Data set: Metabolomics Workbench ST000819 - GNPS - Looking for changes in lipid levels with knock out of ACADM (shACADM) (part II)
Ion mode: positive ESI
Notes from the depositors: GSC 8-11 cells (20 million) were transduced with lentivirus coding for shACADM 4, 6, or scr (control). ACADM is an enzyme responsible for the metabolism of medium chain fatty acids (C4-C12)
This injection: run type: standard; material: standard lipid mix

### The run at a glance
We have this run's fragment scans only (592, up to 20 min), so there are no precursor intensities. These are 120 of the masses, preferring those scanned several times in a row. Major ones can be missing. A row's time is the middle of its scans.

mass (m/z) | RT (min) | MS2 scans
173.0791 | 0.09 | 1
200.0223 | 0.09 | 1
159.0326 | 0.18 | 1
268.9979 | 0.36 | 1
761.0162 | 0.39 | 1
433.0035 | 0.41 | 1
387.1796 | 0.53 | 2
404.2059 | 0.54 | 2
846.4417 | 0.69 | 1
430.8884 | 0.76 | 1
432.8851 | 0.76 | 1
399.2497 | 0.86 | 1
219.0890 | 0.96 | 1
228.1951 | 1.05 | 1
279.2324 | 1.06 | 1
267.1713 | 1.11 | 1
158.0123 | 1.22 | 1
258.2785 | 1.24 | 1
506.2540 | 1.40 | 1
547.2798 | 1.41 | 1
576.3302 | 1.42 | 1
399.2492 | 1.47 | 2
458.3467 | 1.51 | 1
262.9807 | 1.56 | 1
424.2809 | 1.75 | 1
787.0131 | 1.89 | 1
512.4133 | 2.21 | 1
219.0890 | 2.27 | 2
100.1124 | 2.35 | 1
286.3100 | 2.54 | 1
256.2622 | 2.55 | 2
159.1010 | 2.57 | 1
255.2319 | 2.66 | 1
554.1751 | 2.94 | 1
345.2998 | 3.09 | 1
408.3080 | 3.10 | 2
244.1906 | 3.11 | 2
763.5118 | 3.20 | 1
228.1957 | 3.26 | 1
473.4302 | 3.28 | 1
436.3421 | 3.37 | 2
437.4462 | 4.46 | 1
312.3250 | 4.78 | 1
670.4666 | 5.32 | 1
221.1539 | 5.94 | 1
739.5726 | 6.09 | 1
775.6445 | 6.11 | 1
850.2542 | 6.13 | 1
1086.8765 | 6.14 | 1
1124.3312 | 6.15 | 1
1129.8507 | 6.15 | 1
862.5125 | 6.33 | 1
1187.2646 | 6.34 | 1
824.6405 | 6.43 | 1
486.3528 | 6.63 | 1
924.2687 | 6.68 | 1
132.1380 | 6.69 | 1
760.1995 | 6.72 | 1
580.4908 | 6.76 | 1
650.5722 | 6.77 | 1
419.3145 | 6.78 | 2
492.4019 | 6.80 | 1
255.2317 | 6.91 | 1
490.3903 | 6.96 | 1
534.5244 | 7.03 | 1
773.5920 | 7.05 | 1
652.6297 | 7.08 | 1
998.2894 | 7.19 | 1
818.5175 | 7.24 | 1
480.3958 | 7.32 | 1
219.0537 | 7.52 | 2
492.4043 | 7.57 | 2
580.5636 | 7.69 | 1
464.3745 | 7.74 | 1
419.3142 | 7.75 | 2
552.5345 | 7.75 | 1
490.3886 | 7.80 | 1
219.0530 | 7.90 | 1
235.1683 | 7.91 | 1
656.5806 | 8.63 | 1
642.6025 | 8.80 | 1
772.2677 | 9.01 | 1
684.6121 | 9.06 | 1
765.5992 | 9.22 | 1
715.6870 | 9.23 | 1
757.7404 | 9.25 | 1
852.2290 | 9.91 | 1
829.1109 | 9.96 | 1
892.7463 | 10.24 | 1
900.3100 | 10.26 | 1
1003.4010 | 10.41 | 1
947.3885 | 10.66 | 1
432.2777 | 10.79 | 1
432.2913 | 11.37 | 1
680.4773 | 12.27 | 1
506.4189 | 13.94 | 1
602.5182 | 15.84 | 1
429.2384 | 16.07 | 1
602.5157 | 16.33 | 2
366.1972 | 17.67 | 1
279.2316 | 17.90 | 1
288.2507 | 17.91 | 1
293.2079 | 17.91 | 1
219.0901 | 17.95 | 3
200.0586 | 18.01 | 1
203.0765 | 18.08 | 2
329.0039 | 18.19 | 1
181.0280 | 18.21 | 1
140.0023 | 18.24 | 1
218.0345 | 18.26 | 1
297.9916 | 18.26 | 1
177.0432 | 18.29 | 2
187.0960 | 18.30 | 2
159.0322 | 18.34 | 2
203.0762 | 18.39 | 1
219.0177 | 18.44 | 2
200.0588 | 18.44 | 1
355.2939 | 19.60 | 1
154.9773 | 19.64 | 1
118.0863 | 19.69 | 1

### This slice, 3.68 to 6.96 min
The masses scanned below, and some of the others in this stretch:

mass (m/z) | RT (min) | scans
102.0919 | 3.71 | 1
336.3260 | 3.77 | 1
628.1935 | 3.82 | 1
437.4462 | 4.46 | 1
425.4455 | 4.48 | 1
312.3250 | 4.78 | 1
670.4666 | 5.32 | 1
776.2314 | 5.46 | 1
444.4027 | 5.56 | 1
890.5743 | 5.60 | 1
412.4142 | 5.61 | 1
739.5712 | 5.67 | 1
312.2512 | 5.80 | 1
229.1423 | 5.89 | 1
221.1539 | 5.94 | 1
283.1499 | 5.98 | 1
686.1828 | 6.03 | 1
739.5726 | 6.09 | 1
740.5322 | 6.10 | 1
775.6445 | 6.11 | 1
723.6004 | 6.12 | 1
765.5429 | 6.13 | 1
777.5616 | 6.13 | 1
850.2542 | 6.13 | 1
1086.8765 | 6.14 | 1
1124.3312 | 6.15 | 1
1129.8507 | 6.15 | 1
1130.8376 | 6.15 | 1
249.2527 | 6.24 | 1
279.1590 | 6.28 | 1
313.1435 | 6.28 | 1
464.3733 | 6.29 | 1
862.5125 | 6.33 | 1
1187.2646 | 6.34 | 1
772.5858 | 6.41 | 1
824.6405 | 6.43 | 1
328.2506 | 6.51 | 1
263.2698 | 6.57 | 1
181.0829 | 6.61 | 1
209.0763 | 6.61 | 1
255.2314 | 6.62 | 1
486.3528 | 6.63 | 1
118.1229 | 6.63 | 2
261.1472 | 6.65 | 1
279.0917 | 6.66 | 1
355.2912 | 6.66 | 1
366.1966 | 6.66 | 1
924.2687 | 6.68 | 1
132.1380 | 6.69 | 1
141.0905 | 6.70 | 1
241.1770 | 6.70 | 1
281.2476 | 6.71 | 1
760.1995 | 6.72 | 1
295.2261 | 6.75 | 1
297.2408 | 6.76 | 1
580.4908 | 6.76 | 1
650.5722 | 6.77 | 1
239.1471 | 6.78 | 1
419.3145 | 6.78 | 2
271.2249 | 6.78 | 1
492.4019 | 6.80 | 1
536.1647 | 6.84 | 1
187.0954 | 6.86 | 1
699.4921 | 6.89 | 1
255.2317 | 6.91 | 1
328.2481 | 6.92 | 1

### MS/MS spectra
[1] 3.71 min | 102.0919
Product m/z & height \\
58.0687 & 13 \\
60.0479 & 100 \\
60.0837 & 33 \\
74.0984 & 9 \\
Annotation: Ion formula probably C5H12NO+.

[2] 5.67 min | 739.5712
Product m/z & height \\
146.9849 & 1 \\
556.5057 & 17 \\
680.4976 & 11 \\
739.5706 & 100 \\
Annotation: Ion C40H81N2NaO6P+, likely [M+Na]+ of C40H81N2O6P; structure open. (p = 0.89). Class: Sphingolipids.
Annotated peaks:
m/z 739.5706 C40H81N2NaO6P+ precursor
m/z 680.4976 C37H72NNaO6P+

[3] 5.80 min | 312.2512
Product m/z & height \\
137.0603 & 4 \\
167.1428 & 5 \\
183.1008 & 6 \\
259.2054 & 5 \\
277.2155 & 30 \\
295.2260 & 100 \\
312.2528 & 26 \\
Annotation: Ion C18H34NO3+, likely [M+NH4]+ of C18H30O3; structure open. (p = 0.70).
Candidates for C18H30O3 [M+NH4]+, with the chance of each:
6-(5-octylfuran-2-yl)hexanoic acid, CCCCCCCCc1ccc(CCCCCC(=O)O)o1 0.18
8-(5-hexylfuran-2-yl)octanoic acid, CCCCCCc1ccc(CCCCCCCC(=O)O)o1 0.03
other 0.79
Annotated peaks:
m/z 312.2528 C18H34NO3+ precursor
m/z 295.2260 C18H31O3+
m/z 277.2155 C18H29O2+
m/z 259.2054 C18H27O+
m/z 183.1008 C10H15O3+
m/z 167.1428 C11H19O+
m/z 137.0603 C8H9O2+

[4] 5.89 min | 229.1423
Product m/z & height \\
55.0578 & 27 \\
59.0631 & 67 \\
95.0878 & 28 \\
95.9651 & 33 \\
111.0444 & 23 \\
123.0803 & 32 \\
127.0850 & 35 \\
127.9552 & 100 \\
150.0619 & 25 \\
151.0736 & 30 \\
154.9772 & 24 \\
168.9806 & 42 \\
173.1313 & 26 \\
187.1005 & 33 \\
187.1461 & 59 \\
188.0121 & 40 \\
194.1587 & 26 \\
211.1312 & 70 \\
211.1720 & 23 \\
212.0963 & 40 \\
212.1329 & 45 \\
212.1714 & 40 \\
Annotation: Precursor loses H2O to 211.1312. Small ions: 123.0803 C8H11O+, 111.0444 C6H7O2+.

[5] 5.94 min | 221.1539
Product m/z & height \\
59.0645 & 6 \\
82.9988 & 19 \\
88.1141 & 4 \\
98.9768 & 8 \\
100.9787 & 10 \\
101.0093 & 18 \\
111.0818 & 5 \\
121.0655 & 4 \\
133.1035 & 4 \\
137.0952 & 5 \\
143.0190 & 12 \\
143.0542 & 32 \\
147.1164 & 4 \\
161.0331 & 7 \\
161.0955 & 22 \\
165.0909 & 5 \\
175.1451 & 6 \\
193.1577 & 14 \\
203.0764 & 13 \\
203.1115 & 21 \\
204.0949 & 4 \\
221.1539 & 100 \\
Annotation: Ion formula probably C14H21O2+. This spectrum alone may not be enough to confirm it.

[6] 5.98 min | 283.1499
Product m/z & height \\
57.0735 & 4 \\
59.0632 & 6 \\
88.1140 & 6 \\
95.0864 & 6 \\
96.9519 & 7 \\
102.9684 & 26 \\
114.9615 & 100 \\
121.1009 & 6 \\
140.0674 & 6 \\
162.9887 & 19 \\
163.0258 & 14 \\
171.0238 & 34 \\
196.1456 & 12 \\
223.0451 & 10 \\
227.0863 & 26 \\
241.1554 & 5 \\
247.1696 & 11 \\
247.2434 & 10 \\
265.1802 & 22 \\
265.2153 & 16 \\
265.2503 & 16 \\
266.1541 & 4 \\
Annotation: Ion formula probably C12H28O3PS+. (p = 0.63).
Annotated peaks:
m/z 227.0863 C8H20O3PS+
m/z 171.0238 C4H12O3PS+
m/z 121.1009 C9H13+
m/z 114.9615 H4O3PS+

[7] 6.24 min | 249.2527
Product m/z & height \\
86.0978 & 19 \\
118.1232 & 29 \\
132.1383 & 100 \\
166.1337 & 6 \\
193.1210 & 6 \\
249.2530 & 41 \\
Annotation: Small ions: 132.1383 C7H18NO+, 118.1232 C6H16NO+.

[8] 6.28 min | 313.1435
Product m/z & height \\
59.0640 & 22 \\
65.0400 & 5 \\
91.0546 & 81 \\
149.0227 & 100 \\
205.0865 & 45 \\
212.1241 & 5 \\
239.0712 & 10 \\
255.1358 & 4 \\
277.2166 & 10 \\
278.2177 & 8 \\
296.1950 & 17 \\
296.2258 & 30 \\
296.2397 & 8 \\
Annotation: Tentative formulas, best first: C19H21O4+, score 0.81. If right, neutral C19H20O4, [M+H]+. Under C19H21O4+: fragment formulas: 205.0865 C12H13O3+, 149.0227 C8H5O3+, 91.0546 C7H7+.

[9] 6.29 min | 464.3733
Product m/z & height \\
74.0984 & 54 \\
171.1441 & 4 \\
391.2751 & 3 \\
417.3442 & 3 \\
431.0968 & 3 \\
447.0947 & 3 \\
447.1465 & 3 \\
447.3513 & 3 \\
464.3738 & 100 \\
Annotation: Ion formula probably C28H50NO4+. A better scan would help confirm this.

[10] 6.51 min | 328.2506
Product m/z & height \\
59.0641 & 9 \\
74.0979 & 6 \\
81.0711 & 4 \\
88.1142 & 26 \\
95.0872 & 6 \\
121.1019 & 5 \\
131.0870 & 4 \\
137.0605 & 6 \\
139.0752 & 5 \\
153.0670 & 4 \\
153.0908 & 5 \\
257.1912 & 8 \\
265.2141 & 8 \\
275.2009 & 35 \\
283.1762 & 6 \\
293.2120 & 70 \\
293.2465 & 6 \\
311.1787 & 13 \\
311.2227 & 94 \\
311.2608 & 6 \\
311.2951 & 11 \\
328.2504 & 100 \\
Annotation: Precursor loses NH3 to 311.2227, H2O + NH3 to 293.2120. Small ions: 121.1019 C9H13+.

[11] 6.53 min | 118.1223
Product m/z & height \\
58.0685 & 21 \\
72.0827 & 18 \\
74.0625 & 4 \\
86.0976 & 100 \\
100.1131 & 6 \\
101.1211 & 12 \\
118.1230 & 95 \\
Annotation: Ion formula probably C6H16NO+. This spectrum alone may not be enough to confirm it.

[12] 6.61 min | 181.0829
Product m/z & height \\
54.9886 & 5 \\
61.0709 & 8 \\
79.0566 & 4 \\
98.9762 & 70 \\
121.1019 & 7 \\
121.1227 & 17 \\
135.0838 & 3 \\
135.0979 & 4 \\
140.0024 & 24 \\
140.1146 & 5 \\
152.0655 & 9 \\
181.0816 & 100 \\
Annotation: Ion formula probably C8H14NaO3+. This spectrum alone may not be enough to confirm it.

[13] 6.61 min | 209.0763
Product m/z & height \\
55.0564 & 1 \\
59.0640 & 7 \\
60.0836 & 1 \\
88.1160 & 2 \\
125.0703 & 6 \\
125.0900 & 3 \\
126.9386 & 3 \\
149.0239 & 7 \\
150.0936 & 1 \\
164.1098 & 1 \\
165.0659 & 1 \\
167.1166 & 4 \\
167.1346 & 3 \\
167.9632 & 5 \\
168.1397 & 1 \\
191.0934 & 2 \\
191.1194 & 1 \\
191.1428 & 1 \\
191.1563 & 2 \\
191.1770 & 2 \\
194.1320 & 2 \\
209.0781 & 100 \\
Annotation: Not annotated.

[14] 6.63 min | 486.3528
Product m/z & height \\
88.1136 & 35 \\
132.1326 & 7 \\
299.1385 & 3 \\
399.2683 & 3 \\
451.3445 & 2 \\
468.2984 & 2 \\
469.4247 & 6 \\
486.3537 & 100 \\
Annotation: Ion formula probably C28H49NNaO4+. Another ion of the same compound would help confirm this.

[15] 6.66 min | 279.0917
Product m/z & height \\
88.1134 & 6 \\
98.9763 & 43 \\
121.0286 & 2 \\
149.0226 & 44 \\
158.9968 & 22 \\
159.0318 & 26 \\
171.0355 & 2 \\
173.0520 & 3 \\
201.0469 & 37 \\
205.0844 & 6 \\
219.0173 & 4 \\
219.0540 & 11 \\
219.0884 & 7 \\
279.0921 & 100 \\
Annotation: Reads as metal adduct ion. (p = 0.56)

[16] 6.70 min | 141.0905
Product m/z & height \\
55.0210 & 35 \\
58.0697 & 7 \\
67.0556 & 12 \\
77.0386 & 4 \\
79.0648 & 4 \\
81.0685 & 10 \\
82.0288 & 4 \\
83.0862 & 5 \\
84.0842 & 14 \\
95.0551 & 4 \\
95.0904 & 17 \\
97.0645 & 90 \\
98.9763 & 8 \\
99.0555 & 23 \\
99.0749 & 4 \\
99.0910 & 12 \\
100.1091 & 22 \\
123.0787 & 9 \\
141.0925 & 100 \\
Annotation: Precursor loses H2O to 123.0787, C2H4O2 to 81.0685. Small ions: 99.0910 C5H11N2+, 99.0555 C4H7N2O+, 83.0862 C6H11+.

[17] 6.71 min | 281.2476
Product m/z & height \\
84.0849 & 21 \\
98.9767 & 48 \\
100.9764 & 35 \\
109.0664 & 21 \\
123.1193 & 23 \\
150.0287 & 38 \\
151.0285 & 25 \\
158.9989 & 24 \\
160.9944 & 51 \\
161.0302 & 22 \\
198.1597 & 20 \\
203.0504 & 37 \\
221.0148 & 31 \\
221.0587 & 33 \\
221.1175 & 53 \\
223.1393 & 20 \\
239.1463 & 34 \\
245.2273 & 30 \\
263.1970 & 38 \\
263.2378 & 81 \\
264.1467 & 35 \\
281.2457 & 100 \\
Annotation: Ion formula C18H33O2+; adduct and structure open.

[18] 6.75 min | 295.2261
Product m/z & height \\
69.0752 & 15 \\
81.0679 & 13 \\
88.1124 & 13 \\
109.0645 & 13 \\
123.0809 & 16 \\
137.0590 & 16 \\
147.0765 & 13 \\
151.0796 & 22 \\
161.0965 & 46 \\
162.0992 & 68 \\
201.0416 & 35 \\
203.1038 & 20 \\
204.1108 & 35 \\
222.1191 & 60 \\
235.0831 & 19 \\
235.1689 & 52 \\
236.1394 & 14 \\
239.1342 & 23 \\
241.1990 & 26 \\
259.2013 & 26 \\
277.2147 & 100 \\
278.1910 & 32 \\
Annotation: Precursor loses H2O to 277.2147. Small ions: 123.0809 C8H11O+, 88.1124 C5H14N+.

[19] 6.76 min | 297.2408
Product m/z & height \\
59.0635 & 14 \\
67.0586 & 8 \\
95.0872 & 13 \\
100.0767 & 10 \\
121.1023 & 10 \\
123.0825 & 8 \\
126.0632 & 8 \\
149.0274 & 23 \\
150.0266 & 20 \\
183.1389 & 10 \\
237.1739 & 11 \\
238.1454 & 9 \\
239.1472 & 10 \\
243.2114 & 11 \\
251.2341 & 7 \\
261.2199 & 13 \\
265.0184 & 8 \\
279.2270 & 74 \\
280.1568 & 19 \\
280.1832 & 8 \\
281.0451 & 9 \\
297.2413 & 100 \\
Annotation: Ion formula probably C18H33O3+. A better scan would help confirm this.

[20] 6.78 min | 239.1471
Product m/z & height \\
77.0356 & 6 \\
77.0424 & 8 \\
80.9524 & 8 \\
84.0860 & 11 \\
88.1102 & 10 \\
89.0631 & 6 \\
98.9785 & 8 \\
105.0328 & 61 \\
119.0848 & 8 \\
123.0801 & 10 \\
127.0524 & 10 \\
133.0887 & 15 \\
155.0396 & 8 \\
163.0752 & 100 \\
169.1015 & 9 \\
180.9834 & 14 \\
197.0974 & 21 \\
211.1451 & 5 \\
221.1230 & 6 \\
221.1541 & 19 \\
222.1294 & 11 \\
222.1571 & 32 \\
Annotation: Small ions: 119.0848 C9H11+.

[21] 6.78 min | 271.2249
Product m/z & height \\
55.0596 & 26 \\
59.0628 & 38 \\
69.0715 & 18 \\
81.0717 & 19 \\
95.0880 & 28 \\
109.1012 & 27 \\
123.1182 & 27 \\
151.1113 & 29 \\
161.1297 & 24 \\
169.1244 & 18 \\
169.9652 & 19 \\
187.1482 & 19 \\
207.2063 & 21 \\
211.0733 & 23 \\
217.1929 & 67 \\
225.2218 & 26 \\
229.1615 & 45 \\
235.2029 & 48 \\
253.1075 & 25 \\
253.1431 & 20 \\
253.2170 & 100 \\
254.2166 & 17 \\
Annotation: Precursor loses 2 H2O to 235.2029, 3 H2O to 217.1929. Small ions: 109.1012 C8H13+.

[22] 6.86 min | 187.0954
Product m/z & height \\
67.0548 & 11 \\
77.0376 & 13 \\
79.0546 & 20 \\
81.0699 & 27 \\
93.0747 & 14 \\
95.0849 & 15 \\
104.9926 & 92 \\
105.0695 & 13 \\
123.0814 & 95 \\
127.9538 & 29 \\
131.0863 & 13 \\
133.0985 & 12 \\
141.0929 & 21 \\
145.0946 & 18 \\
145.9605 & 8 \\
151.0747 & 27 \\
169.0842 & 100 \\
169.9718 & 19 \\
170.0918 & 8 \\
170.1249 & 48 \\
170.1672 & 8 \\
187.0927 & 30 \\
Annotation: Precursor loses H2O to 169.0842, 2 H2O to 151.0747. Small ions: 170.0918 C7H12N3O2+, 95.0849 C7H11+, 81.0699 C6H9+, 79.0546 C6H7+, 67.0548 C5H7+.

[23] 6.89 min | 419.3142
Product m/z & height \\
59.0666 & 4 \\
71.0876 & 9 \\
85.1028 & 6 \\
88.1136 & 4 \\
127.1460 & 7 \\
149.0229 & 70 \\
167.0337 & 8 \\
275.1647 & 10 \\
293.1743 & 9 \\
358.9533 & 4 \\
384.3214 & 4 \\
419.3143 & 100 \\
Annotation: Ion formula probably C26H43O4+. Another ion of the same compound would help confirm this. (p = 0.54).
Annotated peaks:
m/z 419.3143 C26H43O4+ precursor
m/z 293.1743 C17H25O4+
m/z 275.1647 C17H23O3+
m/z 167.0337 C8H7O4+
m/z 149.0229 C8H5O3+

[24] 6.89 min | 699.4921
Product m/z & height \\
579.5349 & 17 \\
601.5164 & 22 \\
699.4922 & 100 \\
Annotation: Ion C37H73NaO8P+, likely [M+Na]+ of C37H73O8P; structure open. (p = 0.80). Class: Glycerophospholipids.
Annotated peaks:
m/z 699.4922 C37H73NaO8P+ precursor
m/z 601.5164 C37H70NaO4+

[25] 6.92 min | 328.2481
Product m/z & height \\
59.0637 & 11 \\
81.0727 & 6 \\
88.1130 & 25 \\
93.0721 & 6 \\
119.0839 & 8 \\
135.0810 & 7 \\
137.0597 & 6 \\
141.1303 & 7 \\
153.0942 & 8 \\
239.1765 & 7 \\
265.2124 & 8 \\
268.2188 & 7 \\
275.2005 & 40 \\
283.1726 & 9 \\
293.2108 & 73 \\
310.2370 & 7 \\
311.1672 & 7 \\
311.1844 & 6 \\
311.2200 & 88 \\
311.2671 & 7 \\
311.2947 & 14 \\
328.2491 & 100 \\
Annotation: Ion formula probably C18H34NO4+. (p = 0.79).
Annotated peaks:
m/z 328.2491 C18H34NO4+ precursor
m/z 311.2200 C18H31O4+
m/z 310.2370 C18H32NO3+
m/z 293.2108 C18H29O3+
m/z 275.2005 C18H27O2+
m/z 137.0597 C8H9O2+
m/z 135.0810 C9H11O+

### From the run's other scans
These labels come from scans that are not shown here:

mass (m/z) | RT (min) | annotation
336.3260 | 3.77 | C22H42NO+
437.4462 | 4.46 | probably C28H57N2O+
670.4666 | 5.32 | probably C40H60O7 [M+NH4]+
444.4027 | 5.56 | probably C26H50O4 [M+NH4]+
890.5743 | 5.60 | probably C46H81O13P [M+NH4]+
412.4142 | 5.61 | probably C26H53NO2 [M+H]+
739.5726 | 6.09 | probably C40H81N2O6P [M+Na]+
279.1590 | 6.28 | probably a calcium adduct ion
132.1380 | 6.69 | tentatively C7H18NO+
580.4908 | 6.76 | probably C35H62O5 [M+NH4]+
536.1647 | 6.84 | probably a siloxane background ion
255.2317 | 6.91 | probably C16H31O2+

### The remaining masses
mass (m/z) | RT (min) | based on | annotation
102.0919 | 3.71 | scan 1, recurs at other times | tentatively C5H12NO+ (perhaps background, or a peak's tail)
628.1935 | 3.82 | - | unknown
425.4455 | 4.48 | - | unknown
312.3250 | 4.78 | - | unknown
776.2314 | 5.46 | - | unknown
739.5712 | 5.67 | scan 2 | probably C40H81N2O6P [M+Na]+
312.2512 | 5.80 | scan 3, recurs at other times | probably C18H30O3 [M+NH4]+ (perhaps background, or a peak's tail)
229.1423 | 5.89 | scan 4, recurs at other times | unknown (perhaps background, or a peak's tail)
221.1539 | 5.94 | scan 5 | tentatively C14H21O2+
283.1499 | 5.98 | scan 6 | tentatively C12H28O3PS+
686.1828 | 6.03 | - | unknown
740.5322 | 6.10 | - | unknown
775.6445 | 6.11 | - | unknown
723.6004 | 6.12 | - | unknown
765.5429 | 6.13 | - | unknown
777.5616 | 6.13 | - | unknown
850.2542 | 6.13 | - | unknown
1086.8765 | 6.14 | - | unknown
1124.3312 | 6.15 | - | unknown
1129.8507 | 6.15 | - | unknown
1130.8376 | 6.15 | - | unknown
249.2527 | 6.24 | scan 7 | unknown
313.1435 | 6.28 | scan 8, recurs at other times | unknown (perhaps background, or a peak's tail)
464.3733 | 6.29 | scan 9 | tentatively C28H50NO4+
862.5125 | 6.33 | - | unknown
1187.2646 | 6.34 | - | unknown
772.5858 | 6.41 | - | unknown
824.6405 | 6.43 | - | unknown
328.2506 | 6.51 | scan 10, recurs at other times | unknown (perhaps background, or a peak's tail)
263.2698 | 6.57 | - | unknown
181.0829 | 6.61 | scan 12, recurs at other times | tentatively C8H14NaO3+ (perhaps background, or a peak's tail)
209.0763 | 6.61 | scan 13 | unknown
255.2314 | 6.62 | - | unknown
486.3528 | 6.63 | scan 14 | tentatively C28H49NNaO4+
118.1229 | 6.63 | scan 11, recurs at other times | tentatively C6H16NO+ (perhaps background, or a peak's tail)
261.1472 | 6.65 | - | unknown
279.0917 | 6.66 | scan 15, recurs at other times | probably a metal adduct ion (perhaps background, or a peak's tail)
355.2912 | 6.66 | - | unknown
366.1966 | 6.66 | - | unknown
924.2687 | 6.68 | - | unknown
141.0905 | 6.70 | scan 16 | unknown
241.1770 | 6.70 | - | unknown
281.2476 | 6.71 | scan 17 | probably C18H33O2+
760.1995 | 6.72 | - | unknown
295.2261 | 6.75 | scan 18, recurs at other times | unknown (perhaps background, or a peak's tail)
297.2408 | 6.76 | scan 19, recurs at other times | tentatively C18H33O3+ (perhaps background, or a peak's tail)
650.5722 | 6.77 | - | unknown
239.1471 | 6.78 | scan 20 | unknown
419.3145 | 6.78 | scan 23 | tentatively C26H43O4+
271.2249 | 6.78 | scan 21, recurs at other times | unknown (perhaps background, or a peak's tail)
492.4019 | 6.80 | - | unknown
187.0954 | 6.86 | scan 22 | unknown
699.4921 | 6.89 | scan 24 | probably C37H73O8P [M+Na]+
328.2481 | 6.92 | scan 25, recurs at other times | tentatively C18H34NO4+ (perhaps background, or a peak's tail)